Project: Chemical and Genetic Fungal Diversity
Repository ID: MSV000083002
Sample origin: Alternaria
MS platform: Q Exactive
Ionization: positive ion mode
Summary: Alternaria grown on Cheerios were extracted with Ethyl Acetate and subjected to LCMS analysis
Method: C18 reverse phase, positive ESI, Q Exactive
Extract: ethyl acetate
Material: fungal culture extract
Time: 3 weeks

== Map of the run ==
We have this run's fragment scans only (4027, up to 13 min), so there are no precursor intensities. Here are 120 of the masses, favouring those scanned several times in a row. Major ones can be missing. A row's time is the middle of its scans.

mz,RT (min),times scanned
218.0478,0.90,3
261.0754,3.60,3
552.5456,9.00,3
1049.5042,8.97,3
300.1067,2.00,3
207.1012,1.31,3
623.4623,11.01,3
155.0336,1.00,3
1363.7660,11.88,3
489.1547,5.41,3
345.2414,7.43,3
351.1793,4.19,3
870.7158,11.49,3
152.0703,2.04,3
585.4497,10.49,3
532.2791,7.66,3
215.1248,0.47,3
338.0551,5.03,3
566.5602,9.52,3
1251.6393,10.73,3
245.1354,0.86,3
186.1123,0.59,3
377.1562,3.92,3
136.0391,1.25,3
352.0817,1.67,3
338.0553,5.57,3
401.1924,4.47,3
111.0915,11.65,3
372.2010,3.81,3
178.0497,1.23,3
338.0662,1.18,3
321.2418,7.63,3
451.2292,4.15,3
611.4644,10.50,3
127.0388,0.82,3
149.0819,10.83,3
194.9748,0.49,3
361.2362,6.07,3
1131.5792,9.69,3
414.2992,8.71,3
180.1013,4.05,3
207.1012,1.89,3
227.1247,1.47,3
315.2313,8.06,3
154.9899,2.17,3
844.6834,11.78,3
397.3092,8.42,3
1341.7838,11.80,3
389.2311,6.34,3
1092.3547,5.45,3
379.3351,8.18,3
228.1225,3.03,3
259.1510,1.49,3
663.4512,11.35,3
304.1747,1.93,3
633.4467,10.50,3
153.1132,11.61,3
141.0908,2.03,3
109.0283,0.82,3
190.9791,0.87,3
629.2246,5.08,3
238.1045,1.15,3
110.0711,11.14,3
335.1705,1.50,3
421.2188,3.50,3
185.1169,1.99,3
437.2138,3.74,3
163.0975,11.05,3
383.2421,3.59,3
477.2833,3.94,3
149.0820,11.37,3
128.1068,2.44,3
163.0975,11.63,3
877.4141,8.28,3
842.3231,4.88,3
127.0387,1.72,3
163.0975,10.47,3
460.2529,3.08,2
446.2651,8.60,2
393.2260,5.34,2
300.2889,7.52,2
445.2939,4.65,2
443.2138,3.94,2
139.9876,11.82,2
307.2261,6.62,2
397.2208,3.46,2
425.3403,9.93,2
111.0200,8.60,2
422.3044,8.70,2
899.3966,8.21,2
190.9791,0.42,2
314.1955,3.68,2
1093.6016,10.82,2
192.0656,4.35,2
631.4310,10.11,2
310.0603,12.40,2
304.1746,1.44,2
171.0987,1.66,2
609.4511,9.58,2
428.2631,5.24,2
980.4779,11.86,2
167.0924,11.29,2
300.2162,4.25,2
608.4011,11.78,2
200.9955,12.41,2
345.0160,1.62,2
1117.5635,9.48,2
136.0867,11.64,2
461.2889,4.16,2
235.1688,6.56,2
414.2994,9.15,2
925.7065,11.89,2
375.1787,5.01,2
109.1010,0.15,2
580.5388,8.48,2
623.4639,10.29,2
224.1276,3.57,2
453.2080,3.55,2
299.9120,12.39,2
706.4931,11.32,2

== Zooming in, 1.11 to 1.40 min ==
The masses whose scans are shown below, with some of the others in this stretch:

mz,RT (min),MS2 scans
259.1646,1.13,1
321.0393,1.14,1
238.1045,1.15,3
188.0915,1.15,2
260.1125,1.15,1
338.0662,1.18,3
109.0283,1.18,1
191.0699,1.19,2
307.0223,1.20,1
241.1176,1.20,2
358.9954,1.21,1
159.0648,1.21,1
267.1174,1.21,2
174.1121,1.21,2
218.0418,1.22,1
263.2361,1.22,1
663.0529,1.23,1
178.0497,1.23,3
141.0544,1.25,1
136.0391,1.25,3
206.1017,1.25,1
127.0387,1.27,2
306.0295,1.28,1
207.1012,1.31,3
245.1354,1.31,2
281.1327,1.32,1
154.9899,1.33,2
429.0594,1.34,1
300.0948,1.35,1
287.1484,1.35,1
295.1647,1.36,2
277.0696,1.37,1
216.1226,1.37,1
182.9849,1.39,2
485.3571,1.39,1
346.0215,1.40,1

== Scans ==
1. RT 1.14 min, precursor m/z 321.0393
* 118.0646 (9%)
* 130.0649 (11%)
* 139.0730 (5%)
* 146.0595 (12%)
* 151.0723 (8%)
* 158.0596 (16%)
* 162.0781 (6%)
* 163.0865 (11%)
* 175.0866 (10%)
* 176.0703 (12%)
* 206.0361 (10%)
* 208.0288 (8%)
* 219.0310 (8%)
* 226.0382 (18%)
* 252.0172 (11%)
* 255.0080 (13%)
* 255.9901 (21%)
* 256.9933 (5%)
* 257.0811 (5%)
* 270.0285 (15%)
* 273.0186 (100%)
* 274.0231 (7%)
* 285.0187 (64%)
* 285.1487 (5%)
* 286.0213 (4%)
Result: [M+H]+ of C12H14Cl2N2O4; a weak lead is NC(=O)c1ccc(C(O)C(CO)NC(=O)C(Cl)Cl)cc1 or something close to it. (p = 0.51).
Assigned peaks: 285.0187 C12H11Cl2N2O2+ (loss of 2 H2O) | 273.0186 C11H11Cl2N2O2+ (loss of CH4O2) | 255.0080 C11H9Cl2N2O+ | 219.0310 C11H8ClN2O+ | 208.0288 C8H12Cl2NO+ | 206.0361 C11H9ClNO+ | 176.0703 C10H10NO2+ | 175.0866 C10H11N2O+ | 163.0865 C9H11N2O+ | 158.0596 C10H8NO+ | 146.0595 C9H8NO+ | 130.0649 C9H8N+ | 118.0646 C8H8N+
Possible structures for C12H14Cl2N2O4 [M+H]+ (probability): NC(=O)c1ccc(C(O)C(CO)NC(=O)C(Cl)Cl)cc1: 0.36 | O=CNc1ccc(C(O)C(CO)NC(=O)C(Cl)Cl)cc1 (in silico): 0.03 | other: 0.61

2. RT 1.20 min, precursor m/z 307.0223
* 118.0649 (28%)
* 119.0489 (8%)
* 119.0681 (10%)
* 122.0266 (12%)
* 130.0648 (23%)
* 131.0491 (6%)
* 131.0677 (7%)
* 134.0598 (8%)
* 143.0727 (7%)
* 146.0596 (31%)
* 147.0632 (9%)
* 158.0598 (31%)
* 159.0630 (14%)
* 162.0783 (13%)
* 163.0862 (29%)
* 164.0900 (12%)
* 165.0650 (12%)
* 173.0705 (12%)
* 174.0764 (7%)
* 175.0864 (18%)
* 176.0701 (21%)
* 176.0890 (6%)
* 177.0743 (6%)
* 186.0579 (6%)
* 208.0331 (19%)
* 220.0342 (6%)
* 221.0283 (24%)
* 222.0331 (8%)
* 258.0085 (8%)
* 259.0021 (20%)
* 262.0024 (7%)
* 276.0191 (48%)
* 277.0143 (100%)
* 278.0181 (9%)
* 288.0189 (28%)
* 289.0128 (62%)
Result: Reads as metal adduct ion. (p = 0.56)

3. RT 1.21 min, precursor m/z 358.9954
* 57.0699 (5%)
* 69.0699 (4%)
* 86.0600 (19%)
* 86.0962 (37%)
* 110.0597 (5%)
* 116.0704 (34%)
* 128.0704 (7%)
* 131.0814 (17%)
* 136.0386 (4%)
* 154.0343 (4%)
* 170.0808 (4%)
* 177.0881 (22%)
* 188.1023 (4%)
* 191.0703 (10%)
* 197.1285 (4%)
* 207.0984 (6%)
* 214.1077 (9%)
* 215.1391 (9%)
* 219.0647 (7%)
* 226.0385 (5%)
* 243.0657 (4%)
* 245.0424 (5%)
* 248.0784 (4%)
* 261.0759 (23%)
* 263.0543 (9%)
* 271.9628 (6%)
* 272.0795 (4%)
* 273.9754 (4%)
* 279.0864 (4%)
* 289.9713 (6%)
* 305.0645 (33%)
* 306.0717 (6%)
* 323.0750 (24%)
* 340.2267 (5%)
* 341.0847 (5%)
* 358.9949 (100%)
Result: Elutes with scan 1, and the two masses fit one molecule, C12H14Cl2N2O4, as [M+H]+ there and [M+K]+ here. The ion is then C12H14Cl2KN2O4+.

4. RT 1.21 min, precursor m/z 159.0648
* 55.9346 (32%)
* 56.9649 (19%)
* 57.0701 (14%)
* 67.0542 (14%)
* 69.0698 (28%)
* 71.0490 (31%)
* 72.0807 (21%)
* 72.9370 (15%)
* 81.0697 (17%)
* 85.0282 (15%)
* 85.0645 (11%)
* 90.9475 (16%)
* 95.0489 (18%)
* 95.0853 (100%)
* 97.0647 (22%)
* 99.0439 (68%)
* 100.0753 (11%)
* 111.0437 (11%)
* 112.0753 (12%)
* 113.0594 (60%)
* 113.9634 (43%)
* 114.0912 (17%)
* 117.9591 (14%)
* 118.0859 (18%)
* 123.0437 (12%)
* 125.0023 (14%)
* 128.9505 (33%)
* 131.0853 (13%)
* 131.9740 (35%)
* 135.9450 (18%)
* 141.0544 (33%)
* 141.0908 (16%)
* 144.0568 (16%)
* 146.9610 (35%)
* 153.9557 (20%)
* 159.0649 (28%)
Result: Ion C7H11O4+, likely [M+H]+ of C7H10O4; structure open.

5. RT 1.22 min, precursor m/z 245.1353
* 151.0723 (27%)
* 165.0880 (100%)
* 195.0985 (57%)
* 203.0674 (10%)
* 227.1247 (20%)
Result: Ion formula probably C8H17N6O3+. (p = 0.70).
Assigned peaks: 227.1247 C8H15N6O2+ (loss of H2O) | 195.0985 C7H11N6O+ | 165.0880 C6H9N6+

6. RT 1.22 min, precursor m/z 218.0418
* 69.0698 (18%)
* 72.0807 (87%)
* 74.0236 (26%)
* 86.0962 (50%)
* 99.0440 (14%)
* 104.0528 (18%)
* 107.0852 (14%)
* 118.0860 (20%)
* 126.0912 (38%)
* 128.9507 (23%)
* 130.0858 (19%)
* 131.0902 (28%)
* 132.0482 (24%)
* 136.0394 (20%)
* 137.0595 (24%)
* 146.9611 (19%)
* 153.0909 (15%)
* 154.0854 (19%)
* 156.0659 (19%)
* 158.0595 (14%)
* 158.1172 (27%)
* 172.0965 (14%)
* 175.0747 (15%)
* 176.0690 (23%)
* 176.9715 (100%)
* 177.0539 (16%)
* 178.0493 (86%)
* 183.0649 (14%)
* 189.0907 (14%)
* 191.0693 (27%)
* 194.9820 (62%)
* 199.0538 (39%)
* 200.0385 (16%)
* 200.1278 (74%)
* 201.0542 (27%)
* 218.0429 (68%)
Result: Ion C9H9NNaO4+, likely [M+Na]+ of C9H9NO4; structure open. Much of the strong signal is not assigned to this ion.

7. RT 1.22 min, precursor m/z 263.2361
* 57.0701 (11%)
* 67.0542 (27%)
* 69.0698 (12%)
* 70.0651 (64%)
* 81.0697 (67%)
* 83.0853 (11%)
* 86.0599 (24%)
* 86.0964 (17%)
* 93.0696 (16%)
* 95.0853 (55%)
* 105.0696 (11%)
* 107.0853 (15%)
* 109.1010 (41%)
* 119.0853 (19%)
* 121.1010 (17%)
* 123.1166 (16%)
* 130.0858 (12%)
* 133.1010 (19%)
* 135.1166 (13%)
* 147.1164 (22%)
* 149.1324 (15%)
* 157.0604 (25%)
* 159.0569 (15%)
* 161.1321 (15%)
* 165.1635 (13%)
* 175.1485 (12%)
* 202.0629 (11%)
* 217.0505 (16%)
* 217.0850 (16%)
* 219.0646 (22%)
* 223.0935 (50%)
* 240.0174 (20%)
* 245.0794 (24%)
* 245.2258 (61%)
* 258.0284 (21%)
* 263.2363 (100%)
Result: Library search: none. No formula scored well. Precursor loses H2O to 245.2258. Small ions: 165.1635 C12H21+, 161.1321 C12H17+, 149.1324 C11H17+, 147.1164 C11H15+, 135.1166 C10H15+, 133.1010 C10H13+, 123.1166 C9H15+, 119.0853 C9H11+, 109.1010 C8H13+, 107.0853 C8H11+, 105.0696 C8H9+, 95.0853 C7H11+, 93.0696 C7H9+, 83.0853 C6H11+, 81.0697 C6H9+, 69.0698 C5H9+, 67.0542 C5H7+, 57.0701 C4H9+.

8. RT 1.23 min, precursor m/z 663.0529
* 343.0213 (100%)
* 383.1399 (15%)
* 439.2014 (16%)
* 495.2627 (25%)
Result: Ion formula probably C24H28Cl4N4NaO8+. This ion alone may not settle the call. (p = 0.70).
Assigned peaks: 383.1399 C18H25Cl2N4O+

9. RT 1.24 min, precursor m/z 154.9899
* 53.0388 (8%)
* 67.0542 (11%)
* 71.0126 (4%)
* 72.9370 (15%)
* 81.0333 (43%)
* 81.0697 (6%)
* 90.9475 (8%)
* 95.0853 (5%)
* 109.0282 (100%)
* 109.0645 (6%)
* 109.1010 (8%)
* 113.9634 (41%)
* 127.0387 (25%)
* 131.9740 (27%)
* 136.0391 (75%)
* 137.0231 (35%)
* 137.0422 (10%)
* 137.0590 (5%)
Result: Likely iron adduct ion: FeC4H7N2O+. (p = 0.94)

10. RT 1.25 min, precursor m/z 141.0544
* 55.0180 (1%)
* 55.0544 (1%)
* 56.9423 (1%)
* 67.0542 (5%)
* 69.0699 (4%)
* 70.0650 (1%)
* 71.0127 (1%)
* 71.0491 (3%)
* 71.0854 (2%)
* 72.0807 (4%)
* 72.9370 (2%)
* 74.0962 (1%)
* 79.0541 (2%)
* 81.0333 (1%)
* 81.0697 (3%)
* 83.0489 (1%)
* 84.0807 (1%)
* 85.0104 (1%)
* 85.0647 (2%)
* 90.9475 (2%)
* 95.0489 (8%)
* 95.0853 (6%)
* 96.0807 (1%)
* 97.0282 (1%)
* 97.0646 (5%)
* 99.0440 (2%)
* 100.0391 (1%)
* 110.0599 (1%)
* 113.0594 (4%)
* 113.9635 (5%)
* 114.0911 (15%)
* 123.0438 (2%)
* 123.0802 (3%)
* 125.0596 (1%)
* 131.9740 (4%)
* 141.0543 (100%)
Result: Elutes with scan 4, and the two masses fit one molecule, C7H10O4, as [M+H]+ there and [M+H-H2O]+ here. That would make the ion C7H9O3+.

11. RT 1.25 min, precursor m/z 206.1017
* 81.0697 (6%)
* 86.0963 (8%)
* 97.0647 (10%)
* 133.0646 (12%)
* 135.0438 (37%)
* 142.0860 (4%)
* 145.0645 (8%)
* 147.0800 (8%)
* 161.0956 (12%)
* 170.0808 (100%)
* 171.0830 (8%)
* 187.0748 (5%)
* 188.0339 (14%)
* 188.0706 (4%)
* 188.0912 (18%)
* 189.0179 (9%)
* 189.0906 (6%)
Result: Ion C8H16NO5+, likely [M+H]+ of C8H15NO5; structure open. (p = 0.84).
Assigned peaks: 188.0912 C8H14NO4+ (loss of H2O) | 170.0808 C8H12NO3+ (loss of 2 H2O) | 142.0860 C7H12NO2+ (loss of CH2O2 + H2O) | 135.0438 C8H7O2+ | 97.0647 C6H9O+ | 86.0963 C5H12N+ | 81.0697 C6H9+

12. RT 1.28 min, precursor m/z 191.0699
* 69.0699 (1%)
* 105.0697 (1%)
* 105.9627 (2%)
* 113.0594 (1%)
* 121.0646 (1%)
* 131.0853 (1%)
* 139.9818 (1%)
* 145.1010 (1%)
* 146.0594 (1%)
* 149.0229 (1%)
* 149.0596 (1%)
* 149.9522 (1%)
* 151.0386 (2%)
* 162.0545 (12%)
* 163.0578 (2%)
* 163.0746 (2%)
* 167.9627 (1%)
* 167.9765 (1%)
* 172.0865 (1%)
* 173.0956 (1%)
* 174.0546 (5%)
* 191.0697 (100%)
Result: Composition C11H11O3+; not identified further. A better scan would help confirm this.

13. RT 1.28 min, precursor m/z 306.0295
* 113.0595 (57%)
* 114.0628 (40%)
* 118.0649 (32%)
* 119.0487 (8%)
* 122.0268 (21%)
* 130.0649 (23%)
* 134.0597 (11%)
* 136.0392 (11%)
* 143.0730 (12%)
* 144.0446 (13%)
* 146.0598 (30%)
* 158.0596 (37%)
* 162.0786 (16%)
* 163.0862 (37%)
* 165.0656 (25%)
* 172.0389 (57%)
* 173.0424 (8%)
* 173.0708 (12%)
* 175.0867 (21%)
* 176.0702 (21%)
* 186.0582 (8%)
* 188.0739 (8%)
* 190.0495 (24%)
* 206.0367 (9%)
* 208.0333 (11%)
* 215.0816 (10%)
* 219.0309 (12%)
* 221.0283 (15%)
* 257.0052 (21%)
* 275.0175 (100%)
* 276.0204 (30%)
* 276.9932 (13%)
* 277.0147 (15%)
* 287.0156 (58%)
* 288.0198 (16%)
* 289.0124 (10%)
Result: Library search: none. No formula scored well. Small ions: 118.0649 C8H8N+, 113.0595 C6H9O2+.

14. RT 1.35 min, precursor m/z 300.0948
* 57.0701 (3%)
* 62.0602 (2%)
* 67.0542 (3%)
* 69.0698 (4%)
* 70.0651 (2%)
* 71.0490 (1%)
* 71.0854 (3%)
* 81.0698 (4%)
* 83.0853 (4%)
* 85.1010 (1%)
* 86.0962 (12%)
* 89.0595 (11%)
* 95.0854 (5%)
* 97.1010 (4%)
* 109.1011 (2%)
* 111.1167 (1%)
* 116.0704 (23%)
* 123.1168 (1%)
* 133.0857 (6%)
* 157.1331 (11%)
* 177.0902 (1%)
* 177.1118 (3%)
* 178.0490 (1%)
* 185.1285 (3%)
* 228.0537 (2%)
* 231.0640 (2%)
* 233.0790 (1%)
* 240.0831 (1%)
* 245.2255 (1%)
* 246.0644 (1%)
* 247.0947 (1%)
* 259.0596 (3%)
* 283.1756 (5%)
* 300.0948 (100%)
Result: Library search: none. No formula scored well. Small ions: 133.0857 C6H13O3+, 116.0704 C5H10NO2+, 109.1011 C8H13+, 97.1010 C7H13+, 95.0854 C7H11+, 89.0595 C4H9O2+, 86.0962 C5H12N+, 83.0853 C6H11+, 81.0698 C6H9+, 71.0854 C5H11+, 70.0651 C4H8N+, 69.0698 C5H9+, 67.0542 C5H7+, 62.0602 C2H8NO+, 57.0701 C4H9+. Possible markers: 133.0857 (polyethylene glycol unit), 89.0595 (polyethylene glycol unit), 86.0962 (leucine or isoleucine immonium).

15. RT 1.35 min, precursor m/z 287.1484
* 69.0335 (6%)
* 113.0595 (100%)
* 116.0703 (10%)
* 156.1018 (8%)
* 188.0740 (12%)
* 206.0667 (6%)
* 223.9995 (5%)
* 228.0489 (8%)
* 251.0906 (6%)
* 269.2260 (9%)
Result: Ion formula probably C14H23O6+. (p = 0.58). Class: Carboxylic acids and derivatives.
Assigned peaks: 113.0595 C6H9O2+ | 69.0335 C4H5O+
Possible structures for C14H22O6 [M+H]+ (probability): C=C(C)C(=O)OCCOCCOCCOC(=O)C(=C)C: 0.44 | other: 0.56

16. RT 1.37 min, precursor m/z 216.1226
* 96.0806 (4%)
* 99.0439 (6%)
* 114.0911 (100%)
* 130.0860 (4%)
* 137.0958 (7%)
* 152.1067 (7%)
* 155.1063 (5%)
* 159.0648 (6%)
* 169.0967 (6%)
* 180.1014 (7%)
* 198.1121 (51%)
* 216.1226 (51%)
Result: Ion C10H18NO4+, likely [M+H]+ of C10H17NO4; structure open. (p = 0.94).
Assigned peaks: 216.1226 C10H18NO4+ precursor | 198.1121 C10H16NO3+ (loss of H2O) | 180.1014 C10H14NO2+ (loss of 2 H2O) | 159.0648 C7H11O4+ (loss of C3H7N) | 155.1063 C9H15O2+ (loss of CH3NO2) | 152.1067 C9H14NO+ (loss of CH2O2 + H2O) | 137.0958 C9H13O+ (loss of CH5NO3) | 130.0860 C6H12NO2+ (loss of C4H6O2) | 114.0911 C6H12NO+ | 99.0439 C5H7O2+ | 96.0806 C6H10N+

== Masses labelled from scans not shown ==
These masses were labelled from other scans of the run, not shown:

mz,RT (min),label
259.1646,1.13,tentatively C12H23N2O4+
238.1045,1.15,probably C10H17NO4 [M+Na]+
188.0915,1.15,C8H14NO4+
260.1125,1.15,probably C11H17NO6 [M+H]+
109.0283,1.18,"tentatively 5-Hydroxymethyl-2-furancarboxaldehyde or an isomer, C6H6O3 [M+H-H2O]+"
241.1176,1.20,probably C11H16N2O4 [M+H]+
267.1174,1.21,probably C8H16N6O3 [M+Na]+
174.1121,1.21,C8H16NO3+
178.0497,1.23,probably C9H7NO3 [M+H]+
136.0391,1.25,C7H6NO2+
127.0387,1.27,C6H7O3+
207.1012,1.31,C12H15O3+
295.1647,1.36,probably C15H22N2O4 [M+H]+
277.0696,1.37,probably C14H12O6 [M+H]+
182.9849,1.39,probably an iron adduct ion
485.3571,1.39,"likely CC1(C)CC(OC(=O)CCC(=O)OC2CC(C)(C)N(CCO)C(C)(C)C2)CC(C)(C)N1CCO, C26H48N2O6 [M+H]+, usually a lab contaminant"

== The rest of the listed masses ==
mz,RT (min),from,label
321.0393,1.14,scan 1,"tentatively NC(=O)c1ccc(C(O)C(CO)NC(=O)C(Cl)Cl)cc1 or an isomer, C12H14Cl2N2O4 [M+H]+"
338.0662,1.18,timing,probably [M+NH4]+ of the molecule that gives 321.0393 (tentatively NC(=O)c1ccc(C(O)C(CO)NC(=O)C(Cl)Cl)cc1 or an isomer)
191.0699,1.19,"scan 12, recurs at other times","probably C11H11O3+ (perhaps background, or a peak's tail)"
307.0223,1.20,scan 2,probably a metal adduct ion
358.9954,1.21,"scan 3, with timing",probably [M+K]+ of the molecule that gives 321.0393 (tentatively NC(=O)c1ccc(C(O)C(CO)NC(=O)C(Cl)Cl)cc1 or an isomer)
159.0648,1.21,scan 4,probably C7H10O4 [M+H]+
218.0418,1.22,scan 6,probably C9H9NO4 [M+Na]+ (the spectrum may be mixed)
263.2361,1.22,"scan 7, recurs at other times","unknown (perhaps background, or a peak's tail)"
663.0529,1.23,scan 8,tentatively C24H28Cl4N4NaO8+
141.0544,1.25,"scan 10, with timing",probably [M+H-H2O]+ of the molecule that gives 159.0648 (C7H10O4)
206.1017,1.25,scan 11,probably C8H15NO5 [M+H]+
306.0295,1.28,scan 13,unknown
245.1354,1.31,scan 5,tentatively C8H17N6O3+
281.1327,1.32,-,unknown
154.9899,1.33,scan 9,probably an iron adduct ion
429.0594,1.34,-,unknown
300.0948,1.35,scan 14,unknown
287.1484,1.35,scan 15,tentatively C14H23O6+
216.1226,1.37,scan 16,probably C10H17NO4 [M+H]+
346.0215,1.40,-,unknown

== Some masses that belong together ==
- At 1.14 min, 3 masses probably come from one molecule, tentatively NC(=O)c1ccc(C(O)C(CO)NC(=O)C(Cl)Cl)cc1 or an isomer (C12H14Cl2N2O4): 321.0393 [M+H]+, 338.0662 [M+NH4]+ and 358.9954 [M+K]+.
- At 1.21 min, 2 masses probably come from one molecule, C7H10O4: 159.0648 [M+H]+ and 141.0544 [M+H-H2O]+.